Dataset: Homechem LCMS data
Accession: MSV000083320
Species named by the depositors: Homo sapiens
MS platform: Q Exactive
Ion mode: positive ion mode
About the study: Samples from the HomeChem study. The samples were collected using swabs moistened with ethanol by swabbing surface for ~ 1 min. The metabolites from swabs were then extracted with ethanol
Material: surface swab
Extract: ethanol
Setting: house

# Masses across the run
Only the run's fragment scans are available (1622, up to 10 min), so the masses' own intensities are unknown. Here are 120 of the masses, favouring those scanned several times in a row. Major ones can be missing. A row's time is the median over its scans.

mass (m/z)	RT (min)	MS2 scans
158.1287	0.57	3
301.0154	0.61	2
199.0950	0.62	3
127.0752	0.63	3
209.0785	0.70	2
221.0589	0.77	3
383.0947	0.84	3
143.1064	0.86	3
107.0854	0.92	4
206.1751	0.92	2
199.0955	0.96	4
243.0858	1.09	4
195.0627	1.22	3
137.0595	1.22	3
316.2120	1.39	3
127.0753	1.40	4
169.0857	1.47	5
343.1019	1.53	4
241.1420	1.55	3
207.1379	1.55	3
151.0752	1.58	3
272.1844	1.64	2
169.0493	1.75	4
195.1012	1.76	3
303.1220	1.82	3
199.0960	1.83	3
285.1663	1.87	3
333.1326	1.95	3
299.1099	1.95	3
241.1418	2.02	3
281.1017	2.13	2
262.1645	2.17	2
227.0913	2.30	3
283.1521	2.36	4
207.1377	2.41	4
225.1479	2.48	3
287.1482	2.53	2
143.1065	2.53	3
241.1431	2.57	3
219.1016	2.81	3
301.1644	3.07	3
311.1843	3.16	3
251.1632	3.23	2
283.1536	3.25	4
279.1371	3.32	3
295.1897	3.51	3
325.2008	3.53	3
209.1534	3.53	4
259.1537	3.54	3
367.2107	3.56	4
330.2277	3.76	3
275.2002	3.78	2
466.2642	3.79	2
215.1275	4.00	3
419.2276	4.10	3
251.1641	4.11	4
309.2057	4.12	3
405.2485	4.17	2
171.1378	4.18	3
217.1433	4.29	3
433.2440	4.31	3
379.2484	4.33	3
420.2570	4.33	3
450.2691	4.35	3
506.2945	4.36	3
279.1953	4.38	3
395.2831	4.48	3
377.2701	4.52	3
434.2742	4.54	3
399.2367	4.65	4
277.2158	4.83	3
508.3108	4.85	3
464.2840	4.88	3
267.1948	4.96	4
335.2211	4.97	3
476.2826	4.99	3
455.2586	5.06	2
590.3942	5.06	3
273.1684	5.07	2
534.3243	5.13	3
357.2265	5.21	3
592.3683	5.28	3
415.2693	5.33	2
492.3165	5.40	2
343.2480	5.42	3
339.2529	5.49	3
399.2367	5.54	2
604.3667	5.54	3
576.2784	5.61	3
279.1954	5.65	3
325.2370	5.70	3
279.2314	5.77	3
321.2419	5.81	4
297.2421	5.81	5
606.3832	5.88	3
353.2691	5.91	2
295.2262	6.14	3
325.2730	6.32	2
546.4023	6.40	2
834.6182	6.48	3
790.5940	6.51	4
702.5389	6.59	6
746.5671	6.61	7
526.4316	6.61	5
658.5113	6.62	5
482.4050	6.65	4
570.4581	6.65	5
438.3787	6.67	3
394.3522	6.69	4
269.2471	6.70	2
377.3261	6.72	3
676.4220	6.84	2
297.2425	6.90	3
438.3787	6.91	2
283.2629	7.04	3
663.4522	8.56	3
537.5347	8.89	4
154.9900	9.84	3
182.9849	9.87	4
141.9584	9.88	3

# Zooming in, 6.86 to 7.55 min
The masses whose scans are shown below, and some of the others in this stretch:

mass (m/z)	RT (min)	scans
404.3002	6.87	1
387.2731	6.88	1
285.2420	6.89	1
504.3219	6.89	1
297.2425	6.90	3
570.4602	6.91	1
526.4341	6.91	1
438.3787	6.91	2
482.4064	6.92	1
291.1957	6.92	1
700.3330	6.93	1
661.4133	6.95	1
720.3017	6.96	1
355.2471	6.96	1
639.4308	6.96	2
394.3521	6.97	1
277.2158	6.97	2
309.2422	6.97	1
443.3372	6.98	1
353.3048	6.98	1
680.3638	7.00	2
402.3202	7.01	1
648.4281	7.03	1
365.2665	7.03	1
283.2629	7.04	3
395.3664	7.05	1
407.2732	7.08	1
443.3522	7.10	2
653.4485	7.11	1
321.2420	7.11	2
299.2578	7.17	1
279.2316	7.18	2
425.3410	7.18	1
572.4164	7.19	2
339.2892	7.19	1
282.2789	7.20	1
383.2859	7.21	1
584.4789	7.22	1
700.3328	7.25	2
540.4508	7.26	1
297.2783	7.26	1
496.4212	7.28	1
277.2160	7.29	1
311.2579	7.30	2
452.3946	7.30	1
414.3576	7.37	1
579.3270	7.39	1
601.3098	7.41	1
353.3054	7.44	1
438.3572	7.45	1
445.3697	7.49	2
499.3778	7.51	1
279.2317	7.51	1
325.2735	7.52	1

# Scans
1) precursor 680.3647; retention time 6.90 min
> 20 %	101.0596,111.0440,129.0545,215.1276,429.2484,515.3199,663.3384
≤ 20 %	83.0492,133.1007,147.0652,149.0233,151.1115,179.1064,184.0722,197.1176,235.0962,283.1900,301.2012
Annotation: C35H54NO12+; most likely C35H50O12 as [M+NH4]+. No structure assigned.
Peaks:
  83.0492 C5H7O+
  101.0596 C5H9O2+
  111.0440 C6H7O2+
  129.0545 C6H9O3+
  133.1007 C10H13+
  147.0652 C6H11O4+
  149.0233 C8H5O3+
  151.1115 C10H15O+
  179.1064 C11H15O2+
  197.1176 C11H17O3+
  215.1276 C11H19O4+
  235.0962 C13H15O4+
  283.1900 C16H27O4+
  301.2012 C16H29O5+
  429.2484 C22H37O8+
  515.3199 C27H47O9+
  663.3384 C35H51O12+ (NH3 lost)

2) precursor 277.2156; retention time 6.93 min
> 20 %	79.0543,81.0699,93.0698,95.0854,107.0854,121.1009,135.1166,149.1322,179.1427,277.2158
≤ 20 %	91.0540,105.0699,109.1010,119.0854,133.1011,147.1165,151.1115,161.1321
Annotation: Composition C18H29O2+; not identified further.
Peaks:
  79.0543 C6H7+
  81.0699 C6H9+
  91.0540 C7H7+
  93.0698 C7H9+
  95.0854 C7H11+
  105.0699 C8H9+
  107.0854 C8H11+
  109.1010 C8H13+
  119.0854 C9H11+
  133.1011 C10H13+
  135.1166 C10H15+
  147.1165 C11H15+
  149.1322 C11H17+
  151.1115 C10H15O+
  161.1321 C12H17+
  179.1427 C12H19O+ (C6H10O lost)
  277.2158 precursor

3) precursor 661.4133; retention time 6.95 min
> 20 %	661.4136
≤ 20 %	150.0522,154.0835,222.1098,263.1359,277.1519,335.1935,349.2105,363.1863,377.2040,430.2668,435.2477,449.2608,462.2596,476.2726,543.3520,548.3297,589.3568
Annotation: C33H58N4NaO8+; most likely C33H58N4O8 as [M+Na]+. No structure assigned. Class: Peptidomimetics.
Chance of each structure for C33H58N4O8 [M+Na]+:
  Sporidesmolide-I, CC(C)CC1N=C(O)C(C(C)C)N=C(O)C(C(C)C)OC(=O)C(CC(C)C)N(C)C(=O)C(C(C)C)N=C(O)C(C(C)C)OC1=O (0.16)
  CC(C)CC1NC(=O)C(C(C)C)NC(=O)CC(C)COC(=O)C(CC(C)C)N(C)C(=O)C(C(C)C)NC(=O)C(C(C)C)OC1=O (0.14)
  none of these (0.70)
Peaks:
  150.0522 C6H9NNaO2+
  154.0835 C6H13NNaO2+
  222.1098 C10H17NNaO3+
  277.1519 C13H22N2NaO3+
  430.2668 C22H37N3NaO4+
  462.2596 C24H36N3O6+
  476.2726 C23H39N3NaO6+
  548.3297 C27H47N3NaO7+
  661.4136 precursor

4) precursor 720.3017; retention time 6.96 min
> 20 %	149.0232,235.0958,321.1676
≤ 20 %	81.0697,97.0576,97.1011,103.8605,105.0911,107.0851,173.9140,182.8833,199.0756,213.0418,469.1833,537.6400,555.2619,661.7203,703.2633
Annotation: Best ion formula, uncertain: C39H46NO12+.
Peaks:
  81.0697 C6H9+
  97.1011 C7H13+
  105.0911 C5H13O2+
  107.0851 C8H11+
  149.0232 C8H5O3+
  199.0756 C13H11O2+
  235.0958 C13H15O4+
  469.1833 C26H29O8+
  555.2619 C34H37NO6+•

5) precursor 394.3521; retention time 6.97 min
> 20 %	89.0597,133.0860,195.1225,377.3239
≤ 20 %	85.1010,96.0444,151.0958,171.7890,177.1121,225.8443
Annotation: C21H48NO5+; most likely C21H44O5 as [M+NH4]+. No structure assigned. Class: Organooxygen compounds.
Chance of each structure for C21H44O5 [M+NH4]+:
  2-[2-[2-(2-tridecoxyethoxy)ethoxy]ethoxy]ethanol, CCCCCCCCCCCCCOCCOCCOCCOCCO (0.13)
  2-[2-[2-(2-tridecan-7-yloxyethoxy)ethoxy]ethoxy]ethanol, CCCCCCC(CCCCCC)OCCOCCOCCOCCO (0.06)
  CCCCCCCCCCCC(C)OCCOCCOCCOCCO (in silico) (0.04)
  none of these (0.77)
Peaks:
  85.1010 C6H13+
  151.0958 C6H15O4+
  195.1225 C8H19O5+

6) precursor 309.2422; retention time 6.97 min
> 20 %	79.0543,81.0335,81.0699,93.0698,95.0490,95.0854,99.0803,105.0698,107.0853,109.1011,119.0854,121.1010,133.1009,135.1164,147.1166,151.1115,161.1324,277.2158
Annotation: Probably FA 18:3;O methyl ester, C19H32O3, as [M+H]+.
Peaks:
  79.0543 C6H7+
  81.0335 C5H5O+
  81.0699 C6H9+
  93.0698 C7H9+
  95.0490 C6H7O+
  95.0854 C7H11+
  99.0803 C6H11O+
  105.0698 C8H9+
  107.0853 C8H11+
  109.1011 C8H13+
  119.0854 C9H11+
  133.1009 C10H13+
  135.1164 C10H15+
  147.1166 C11H15+
  151.1115 C10H15O+
  161.1324 C12H17+
  277.2158 C18H29O2+ (CH4O lost)

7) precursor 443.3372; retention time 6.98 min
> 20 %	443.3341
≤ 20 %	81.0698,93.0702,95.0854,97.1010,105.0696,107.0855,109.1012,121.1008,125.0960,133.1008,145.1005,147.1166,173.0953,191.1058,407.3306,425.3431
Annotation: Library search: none. No formula scored well. By mass alone: 147.1166 C11H15+, 145.1005 C11H13+, 133.1008 C10H13+, 109.1012 C8H13+, 107.0855 C8H11+, 105.0696 C8H9+, 97.1010 C7H13+, 95.0854 C7H11+, 93.0702 C7H9+, 81.0698 C6H9+.

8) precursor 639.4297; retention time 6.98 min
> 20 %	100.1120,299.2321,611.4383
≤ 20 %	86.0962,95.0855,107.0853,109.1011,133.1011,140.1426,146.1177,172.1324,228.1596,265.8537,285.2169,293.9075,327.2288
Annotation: Elutes with scan 3, and together they fit one molecule, C33H58N4O8, as [M+Na]+ there and [M+H]+ here. So this ion is probably C33H59N4O8+.
Peaks:
  86.0962 C5H12N+
  95.0855 C7H11+
  100.1120 C6H14N+
  107.0853 C8H11+
  109.1011 C8H13+
  140.1426 C9H18N+
  146.1177 C7H16NO2+
  228.1596 C12H22NO3+
  285.2169 C15H29N2O3+
  299.2321 C16H31N2O3+
  327.2288 C17H31N2O4+
  611.4383 C32H59N4O7+ (CO lost)

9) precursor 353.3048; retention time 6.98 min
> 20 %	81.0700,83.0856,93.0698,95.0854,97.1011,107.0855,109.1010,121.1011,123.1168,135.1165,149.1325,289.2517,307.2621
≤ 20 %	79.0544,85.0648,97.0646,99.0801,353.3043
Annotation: Tentatively the lipid FA 20:2;O ethyl ester (C22H40O3, [M+H]+).
Peaks:
  79.0544 C6H7+
  81.0700 C6H9+
  83.0856 C6H11+
  85.0648 C5H9O+
  93.0698 C7H9+
  95.0854 C7H11+
  97.0646 C6H9O+
  97.1011 C7H13+
  99.0801 C6H11O+
  107.0855 C8H11+
  109.1010 C8H13+
  123.1168 C9H15+
  135.1165 C10H15+
  149.1325 C11H17+
  289.2517 C20H33O+
  307.2621 C20H35O2+ (C2H6O lost)
  353.3043 precursor

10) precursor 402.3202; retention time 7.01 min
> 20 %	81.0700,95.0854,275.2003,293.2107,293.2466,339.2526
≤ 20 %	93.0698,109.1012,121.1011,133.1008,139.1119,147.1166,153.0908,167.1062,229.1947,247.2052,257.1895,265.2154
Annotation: C22H44NO5+; most likely C22H40O5 as [M+NH4]+. No structure assigned. Much of the strong signal is not assigned to this ion.

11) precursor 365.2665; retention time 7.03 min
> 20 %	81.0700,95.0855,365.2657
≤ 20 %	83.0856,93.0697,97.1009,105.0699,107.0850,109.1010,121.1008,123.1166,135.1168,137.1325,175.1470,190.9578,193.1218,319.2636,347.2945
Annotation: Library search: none. Ranked ion formulas (unconfirmed): C22H37O4+, score 0.56. If C22H37O4+: peaks explained: 319.2636 C21H35O2+, 193.1218 C12H17O2+, 175.1470 C13H19+, 137.1325 C10H17+, 135.1168 C10H15+, 123.1166 C9H15+, 109.1010 C8H13+, 107.0850 C8H11+, 105.0699 C8H9+, 97.1009 C7H13+, 95.0855 C7H11+, 93.0697 C7H9+, 83.0856 C6H11+, 81.0700 C6H9+.

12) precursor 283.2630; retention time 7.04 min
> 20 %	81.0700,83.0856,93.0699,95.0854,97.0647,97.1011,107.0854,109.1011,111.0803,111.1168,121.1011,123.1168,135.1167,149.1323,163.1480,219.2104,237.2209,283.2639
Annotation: Level 3: C18H34O2 | [M+H]+ | FA 18:1 or isomer. Compound class: fatty acid.
Peaks:
  81.0700 C6H9+
  83.0856 C6H11+
  93.0699 C7H9+
  95.0854 C7H11+
  97.0647 C6H9O+
  97.1011 C7H13+
  107.0854 C8H11+
  109.1011 C8H13+
  111.0803 C7H11O+
  111.1168 C8H15+
  123.1168 C9H15+
  135.1167 C10H15+
  149.1323 C11H17+
  219.2104 C16H27+
  283.2639 precursor

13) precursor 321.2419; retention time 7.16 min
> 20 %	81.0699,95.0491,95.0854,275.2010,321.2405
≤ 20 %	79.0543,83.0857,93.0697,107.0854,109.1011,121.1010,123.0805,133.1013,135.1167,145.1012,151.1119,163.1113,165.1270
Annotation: Composition C20H33O3+; not identified further.
Peaks:
  79.0543 C6H7+
  81.0699 C6H9+
  83.0857 C6H11+
  93.0697 C7H9+
  95.0491 C6H7O+
  95.0854 C7H11+
  107.0854 C8H11+
  109.1011 C8H13+
  133.1013 C10H13+
  135.1167 C10H15+
  145.1012 C11H13+
  151.1119 C10H15O+
  163.1113 C11H15O+
  165.1270 C11H17O+
  275.2010 C18H27O2+ (C2H6O lost)
  321.2405 precursor

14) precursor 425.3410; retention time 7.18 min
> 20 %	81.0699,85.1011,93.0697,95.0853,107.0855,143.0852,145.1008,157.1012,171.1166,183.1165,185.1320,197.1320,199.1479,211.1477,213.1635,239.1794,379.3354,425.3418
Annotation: Composition C29H45O2+; not identified further.
Peaks:
  81.0699 C6H9+
  85.1011 C6H13+
  93.0697 C7H9+
  95.0853 C7H11+
  107.0855 C8H11+
  143.0852 C11H11+
  145.1008 C11H13+
  157.1012 C12H13+
  171.1166 C13H15+
  183.1165 C14H15+
  185.1320 C14H17+
  197.1320 C15H17+
  199.1479 C15H19+
  211.1477 C16H19+
  213.1635 C16H21+
  239.1794 C18H23+
  379.3354 C28H43+ (CH2O2 lost)
  425.3418 precursor

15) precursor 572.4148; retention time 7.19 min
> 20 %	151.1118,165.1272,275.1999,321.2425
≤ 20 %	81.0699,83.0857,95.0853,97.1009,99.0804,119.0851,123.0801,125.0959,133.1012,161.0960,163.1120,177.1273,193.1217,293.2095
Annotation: C31H58NO8+; most likely C31H54O8 as [M+NH4]+. No structure assigned.
Peaks:
  81.0699 C6H9+
  83.0857 C6H11+
  95.0853 C7H11+
  97.1009 C7H13+
  99.0804 C6H11O+
  119.0851 C9H11+
  133.1012 C10H13+
  151.1118 C10H15O+
  161.0960 C11H13O+
  163.1120 C11H15O+
  165.1272 C11H17O+
  177.1273 C12H17O+
  193.1217 C12H17O2+
  275.1999 C18H27O2+
  293.2095 C18H29O3+
  321.2425 C20H33O3+

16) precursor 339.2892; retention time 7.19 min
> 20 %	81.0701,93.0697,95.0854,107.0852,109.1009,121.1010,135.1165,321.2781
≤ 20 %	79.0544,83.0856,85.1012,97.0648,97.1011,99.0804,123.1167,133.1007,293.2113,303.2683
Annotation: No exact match. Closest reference: FA 20:2 ([M+H]+ 309.2788), shifted by +30.0106 (+CH2O). Likely C21H38O3, observed as [M+H]+. Treat the relationship as a lead only.
Peaks:
  79.0544 C6H7+
  81.0701 C6H9+
  83.0856 C6H11+
  85.1012 C6H13+
  93.0697 C7H9+
  95.0854 C7H11+
  97.0648 C6H9O+
  97.1011 C7H13+
  99.0804 C6H11O+
  107.0852 C8H11+
  109.1009 C8H13+
  123.1167 C9H15+
  133.1007 C10H13+
  135.1165 C10H15+
  303.2683 C21H35O+ (2 H2O lost)
  321.2781 C21H37O2+ (H2O lost)

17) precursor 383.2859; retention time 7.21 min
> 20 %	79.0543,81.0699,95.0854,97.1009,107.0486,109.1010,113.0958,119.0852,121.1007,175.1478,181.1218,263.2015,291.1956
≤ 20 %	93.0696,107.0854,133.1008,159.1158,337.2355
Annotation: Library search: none. No formula scored well. By mass alone: 133.1008 C10H13+, 119.0852 C9H11+, 113.0958 C7H13O+, 109.1010 C8H13+, 107.0854 C8H11+, 97.1009 C7H13+, 95.0854 C7H11+, 93.0696 C7H9+, 81.0699 C6H9+, 79.0543 C6H7+.

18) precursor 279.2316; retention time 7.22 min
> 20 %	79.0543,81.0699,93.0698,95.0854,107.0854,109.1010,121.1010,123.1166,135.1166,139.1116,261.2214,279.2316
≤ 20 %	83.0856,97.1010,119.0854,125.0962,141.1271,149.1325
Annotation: Composition C18H31O2+; not identified further. Class: Fatty Acyls.
Peaks:
  79.0543 C6H7+
  81.0699 C6H9+
  83.0856 C6H11+
  93.0698 C7H9+
  95.0854 C7H11+
  97.1010 C7H13+
  107.0854 C8H11+
  109.1010 C8H13+
  119.0854 C9H11+
  123.1166 C9H15+
  135.1166 C10H15+
  139.1116 C9H15O+
  141.1271 C9H17O+
  149.1325 C11H17+
  261.2214 C18H29O+ (H2O lost)
  279.2316 precursor

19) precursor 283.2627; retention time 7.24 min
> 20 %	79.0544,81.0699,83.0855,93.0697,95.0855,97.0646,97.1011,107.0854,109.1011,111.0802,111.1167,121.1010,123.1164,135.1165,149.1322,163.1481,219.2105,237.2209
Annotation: Level 3: C18H34O2 | [M+H]+ | FA 18:1 or isomer. Class: fatty acid.
Peaks:
  79.0544 C6H7+
  81.0699 C6H9+
  83.0855 C6H11+
  93.0697 C7H9+
  95.0855 C7H11+
  97.0646 C6H9O+
  97.1011 C7H13+
  107.0854 C8H11+
  109.1011 C8H13+
  111.0802 C7H11O+
  111.1167 C8H15+
  123.1164 C9H15+
  135.1165 C10H15+
  149.1322 C11H17+
  219.2105 C16H27+

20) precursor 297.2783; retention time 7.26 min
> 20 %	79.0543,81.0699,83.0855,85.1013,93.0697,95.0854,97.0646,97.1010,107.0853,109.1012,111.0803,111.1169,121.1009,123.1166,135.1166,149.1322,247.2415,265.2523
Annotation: C19H37O2+; most likely C19H36O2 as [M+H]+. No structure assigned. Class: Fatty Acyls.
Peaks:
  79.0543 C6H7+
  81.0699 C6H9+
  83.0855 C6H11+
  85.1013 C6H13+
  93.0697 C7H9+
  95.0854 C7H11+
  97.0646 C6H9O+
  97.1010 C7H13+
  107.0853 C8H11+
  109.1012 C8H13+
  111.0803 C7H11O+
  111.1169 C8H15+
  123.1166 C9H15+
  135.1166 C10H15+
  149.1322 C11H17+
  247.2415 C18H31+
  265.2523 C18H33O+ (CH4O lost)

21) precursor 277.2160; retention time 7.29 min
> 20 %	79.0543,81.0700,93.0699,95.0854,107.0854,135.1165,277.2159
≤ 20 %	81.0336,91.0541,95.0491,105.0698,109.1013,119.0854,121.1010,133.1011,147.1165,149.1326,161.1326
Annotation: Composition C18H29O2+; not identified further.
Peaks:
  79.0543 C6H7+
  81.0336 C5H5O+
  81.0700 C6H9+
  91.0541 C7H7+
  93.0699 C7H9+
  95.0491 C6H7O+
  95.0854 C7H11+
  105.0698 C8H9+
  107.0854 C8H11+
  109.1013 C8H13+
  119.0854 C9H11+
  133.1011 C10H13+
  135.1165 C10H15+
  147.1165 C11H15+
  149.1326 C11H17+
  161.1326 C12H17+
  277.2159 precursor

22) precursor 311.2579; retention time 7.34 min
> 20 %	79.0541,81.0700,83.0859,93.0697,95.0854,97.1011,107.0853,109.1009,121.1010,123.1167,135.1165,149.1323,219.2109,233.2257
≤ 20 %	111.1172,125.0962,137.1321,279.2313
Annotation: Composition C19H35O3+; not identified further.
Peaks:
  79.0541 C6H7+
  81.0700 C6H9+
  83.0859 C6H11+
  93.0697 C7H9+
  95.0854 C7H11+
  97.1011 C7H13+
  107.0853 C8H11+
  109.1009 C8H13+
  111.1172 C8H15+
  123.1167 C9H15+
  135.1165 C10H15+
  137.1321 C10H17+
  149.1323 C11H17+
  219.2109 C16H27+ (C3H8O3 lost)
  233.2257 C17H29+ (C2H6O3 lost)
  279.2313 C18H31O2+ (CH4O lost)

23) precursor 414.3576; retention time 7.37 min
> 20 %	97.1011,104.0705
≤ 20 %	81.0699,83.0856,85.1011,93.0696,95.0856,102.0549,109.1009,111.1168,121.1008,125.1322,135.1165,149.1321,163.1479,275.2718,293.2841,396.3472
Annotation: Composition C24H48NO4+; not identified further. Class: Carboxylic acids and derivatives.
Peaks:
  81.0699 C6H9+
  83.0856 C6H11+
  85.1011 C6H13+
  95.0856 C7H11+
  97.1011 C7H13+
  102.0549 C4H8NO2+
  104.0705 C4H10NO2+
  111.1168 C8H15+
  293.2841 C20H37O+
  396.3472 C24H46NO3+ (H2O lost)

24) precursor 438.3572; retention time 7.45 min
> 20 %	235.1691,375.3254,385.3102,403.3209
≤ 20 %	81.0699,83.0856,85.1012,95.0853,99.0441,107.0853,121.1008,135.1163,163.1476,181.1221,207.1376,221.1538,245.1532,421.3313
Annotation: Composition C26H48NO4+; not identified further.
Peaks:
  81.0699 C6H9+
  83.0856 C6H11+
  85.1012 C6H13+
  95.0853 C7H11+
  99.0441 C5H7O2+
  107.0853 C8H11+
  135.1163 C10H15+
  163.1476 C12H19+
  181.1221 C11H17O2+
  207.1376 C13H19O2+
  221.1538 C14H21O2+
  235.1691 C15H23O2+
  375.3254 C25H43O2+ (CH5NO2 lost)
  385.3102 C26H41O2+ (2 H2O + NH3 lost)
  403.3209 C26H43O3+ (H2O + NH3 lost)
  421.3313 C26H45O4+ (NH3 lost)

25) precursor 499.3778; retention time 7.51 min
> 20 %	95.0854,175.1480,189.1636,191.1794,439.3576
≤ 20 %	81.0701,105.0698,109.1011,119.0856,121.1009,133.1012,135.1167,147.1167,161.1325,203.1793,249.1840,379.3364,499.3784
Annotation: Composition C32H51O4+; not identified further. Class: Prenol lipids.
Peaks:
  81.0701 C6H9+
  95.0854 C7H11+
  105.0698 C8H9+
  109.1011 C8H13+
  119.0856 C9H11+
  133.1012 C10H13+
  135.1167 C10H15+
  147.1167 C11H15+
  161.1325 C12H17+
  175.1480 C13H19+
  189.1636 C14H21+
  191.1794 C14H23+
  203.1793 C15H23+
  249.1840 C16H25O2+
  379.3364 C28H43+
  439.3576 C30H47O2+ (C2H4O2 lost)
  499.3784 precursor

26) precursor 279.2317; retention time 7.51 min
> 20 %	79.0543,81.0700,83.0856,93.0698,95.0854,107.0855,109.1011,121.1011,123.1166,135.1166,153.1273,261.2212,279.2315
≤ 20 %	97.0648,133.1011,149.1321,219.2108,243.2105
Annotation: Composition C18H31O2+; not identified further. Class: Fatty Acyls.
Peaks:
  79.0543 C6H7+
  81.0700 C6H9+
  83.0856 C6H11+
  93.0698 C7H9+
  95.0854 C7H11+
  97.0648 C6H9O+
  107.0855 C8H11+
  109.1011 C8H13+
  123.1166 C9H15+
  133.1011 C10H13+
  135.1166 C10H15+
  149.1321 C11H17+
  153.1273 C10H17O+
  219.2108 C16H27+ (C2H4O2 lost)
  243.2105 C18H27+ (2 H2O lost)
  261.2212 C18H29O+ (H2O lost)
  279.2315 precursor

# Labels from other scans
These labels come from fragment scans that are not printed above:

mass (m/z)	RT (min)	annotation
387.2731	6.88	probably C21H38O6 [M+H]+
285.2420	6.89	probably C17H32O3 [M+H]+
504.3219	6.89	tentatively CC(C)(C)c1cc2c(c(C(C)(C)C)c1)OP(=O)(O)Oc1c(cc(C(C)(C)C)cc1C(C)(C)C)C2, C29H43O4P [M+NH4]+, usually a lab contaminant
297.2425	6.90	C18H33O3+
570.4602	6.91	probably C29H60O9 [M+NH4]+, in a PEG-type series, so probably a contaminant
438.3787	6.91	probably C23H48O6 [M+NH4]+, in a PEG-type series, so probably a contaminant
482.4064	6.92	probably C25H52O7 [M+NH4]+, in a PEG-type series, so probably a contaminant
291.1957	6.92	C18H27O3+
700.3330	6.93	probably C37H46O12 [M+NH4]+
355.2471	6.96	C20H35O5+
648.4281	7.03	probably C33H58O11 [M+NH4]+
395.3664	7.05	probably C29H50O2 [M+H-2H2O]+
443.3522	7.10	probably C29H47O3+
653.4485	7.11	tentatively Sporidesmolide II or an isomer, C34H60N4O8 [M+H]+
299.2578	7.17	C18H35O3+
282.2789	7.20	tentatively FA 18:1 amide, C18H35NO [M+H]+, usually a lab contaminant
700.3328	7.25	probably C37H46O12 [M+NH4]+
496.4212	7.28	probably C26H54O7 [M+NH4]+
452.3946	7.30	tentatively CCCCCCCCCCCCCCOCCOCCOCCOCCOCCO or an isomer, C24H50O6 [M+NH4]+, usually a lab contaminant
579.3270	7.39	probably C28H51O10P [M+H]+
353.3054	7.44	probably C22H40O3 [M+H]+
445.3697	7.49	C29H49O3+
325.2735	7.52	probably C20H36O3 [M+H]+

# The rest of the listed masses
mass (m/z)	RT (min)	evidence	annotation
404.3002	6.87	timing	probably [M+NH4]+ of the molecule that gives 387.2731 (C21H38O6)
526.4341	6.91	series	probably an ethoxylated polymer, one of a series 44.026 Da apart in neutral mass
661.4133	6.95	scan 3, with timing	probably [M+Na]+ of the molecule that gives 639.4308 (C33H58N4O8)
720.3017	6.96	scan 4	tentatively C39H46NO12+
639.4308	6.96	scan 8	probably C33H58N4O8 [M+H]+
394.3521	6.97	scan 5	probably C21H44O5 [M+NH4]+, in a PEG-type series, so probably a contaminant
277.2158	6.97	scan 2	C18H29O2+
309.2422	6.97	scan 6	likely FA 18:3;O methyl ester, C19H32O3 [M+H]+
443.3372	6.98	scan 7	unknown
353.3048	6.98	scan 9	tentatively FA 20:2;O ethyl ester, C22H40O3 [M+H]+
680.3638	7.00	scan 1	probably C35H50O12 [M+NH4]+
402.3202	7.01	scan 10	probably C22H40O5 [M+NH4]+ (the spectrum may be mixed)
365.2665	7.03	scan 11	unknown
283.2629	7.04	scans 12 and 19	tentatively FA 18:1 or an isomer, C18H34O2 [M+H]+
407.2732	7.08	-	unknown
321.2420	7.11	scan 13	C20H33O3+
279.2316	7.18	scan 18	C18H31O2+
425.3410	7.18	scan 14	C29H45O2+
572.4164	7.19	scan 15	probably C31H54O8 [M+NH4]+
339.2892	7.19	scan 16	probably C21H38O3 [M+H]+
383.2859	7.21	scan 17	unknown
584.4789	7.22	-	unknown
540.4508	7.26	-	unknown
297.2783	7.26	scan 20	probably C19H36O2 [M+H]+
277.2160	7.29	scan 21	C18H29O2+
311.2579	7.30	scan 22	C19H35O3+
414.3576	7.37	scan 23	C24H48NO4+
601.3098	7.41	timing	probably [M+Na]+ of the molecule that gives 579.3270 (C28H51O10P)
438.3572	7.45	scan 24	C26H48NO4+
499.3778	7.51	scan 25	C32H51O4+
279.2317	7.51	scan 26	C18H31O2+

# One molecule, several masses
- At 6.88 min, 2 masses probably come from one molecule, C21H38O6: 387.2731 [M+H]+ and 404.3002 [M+NH4]+.
- At 6.96 min, 2 masses probably come from one molecule, C33H58N4O8: 639.4308 [M+H]+ and 661.4133 [M+Na]+.
- At 7.39 min, 2 masses probably come from one molecule, C28H51O10P: 579.3270 [M+H]+ and 601.3098 [M+Na]+.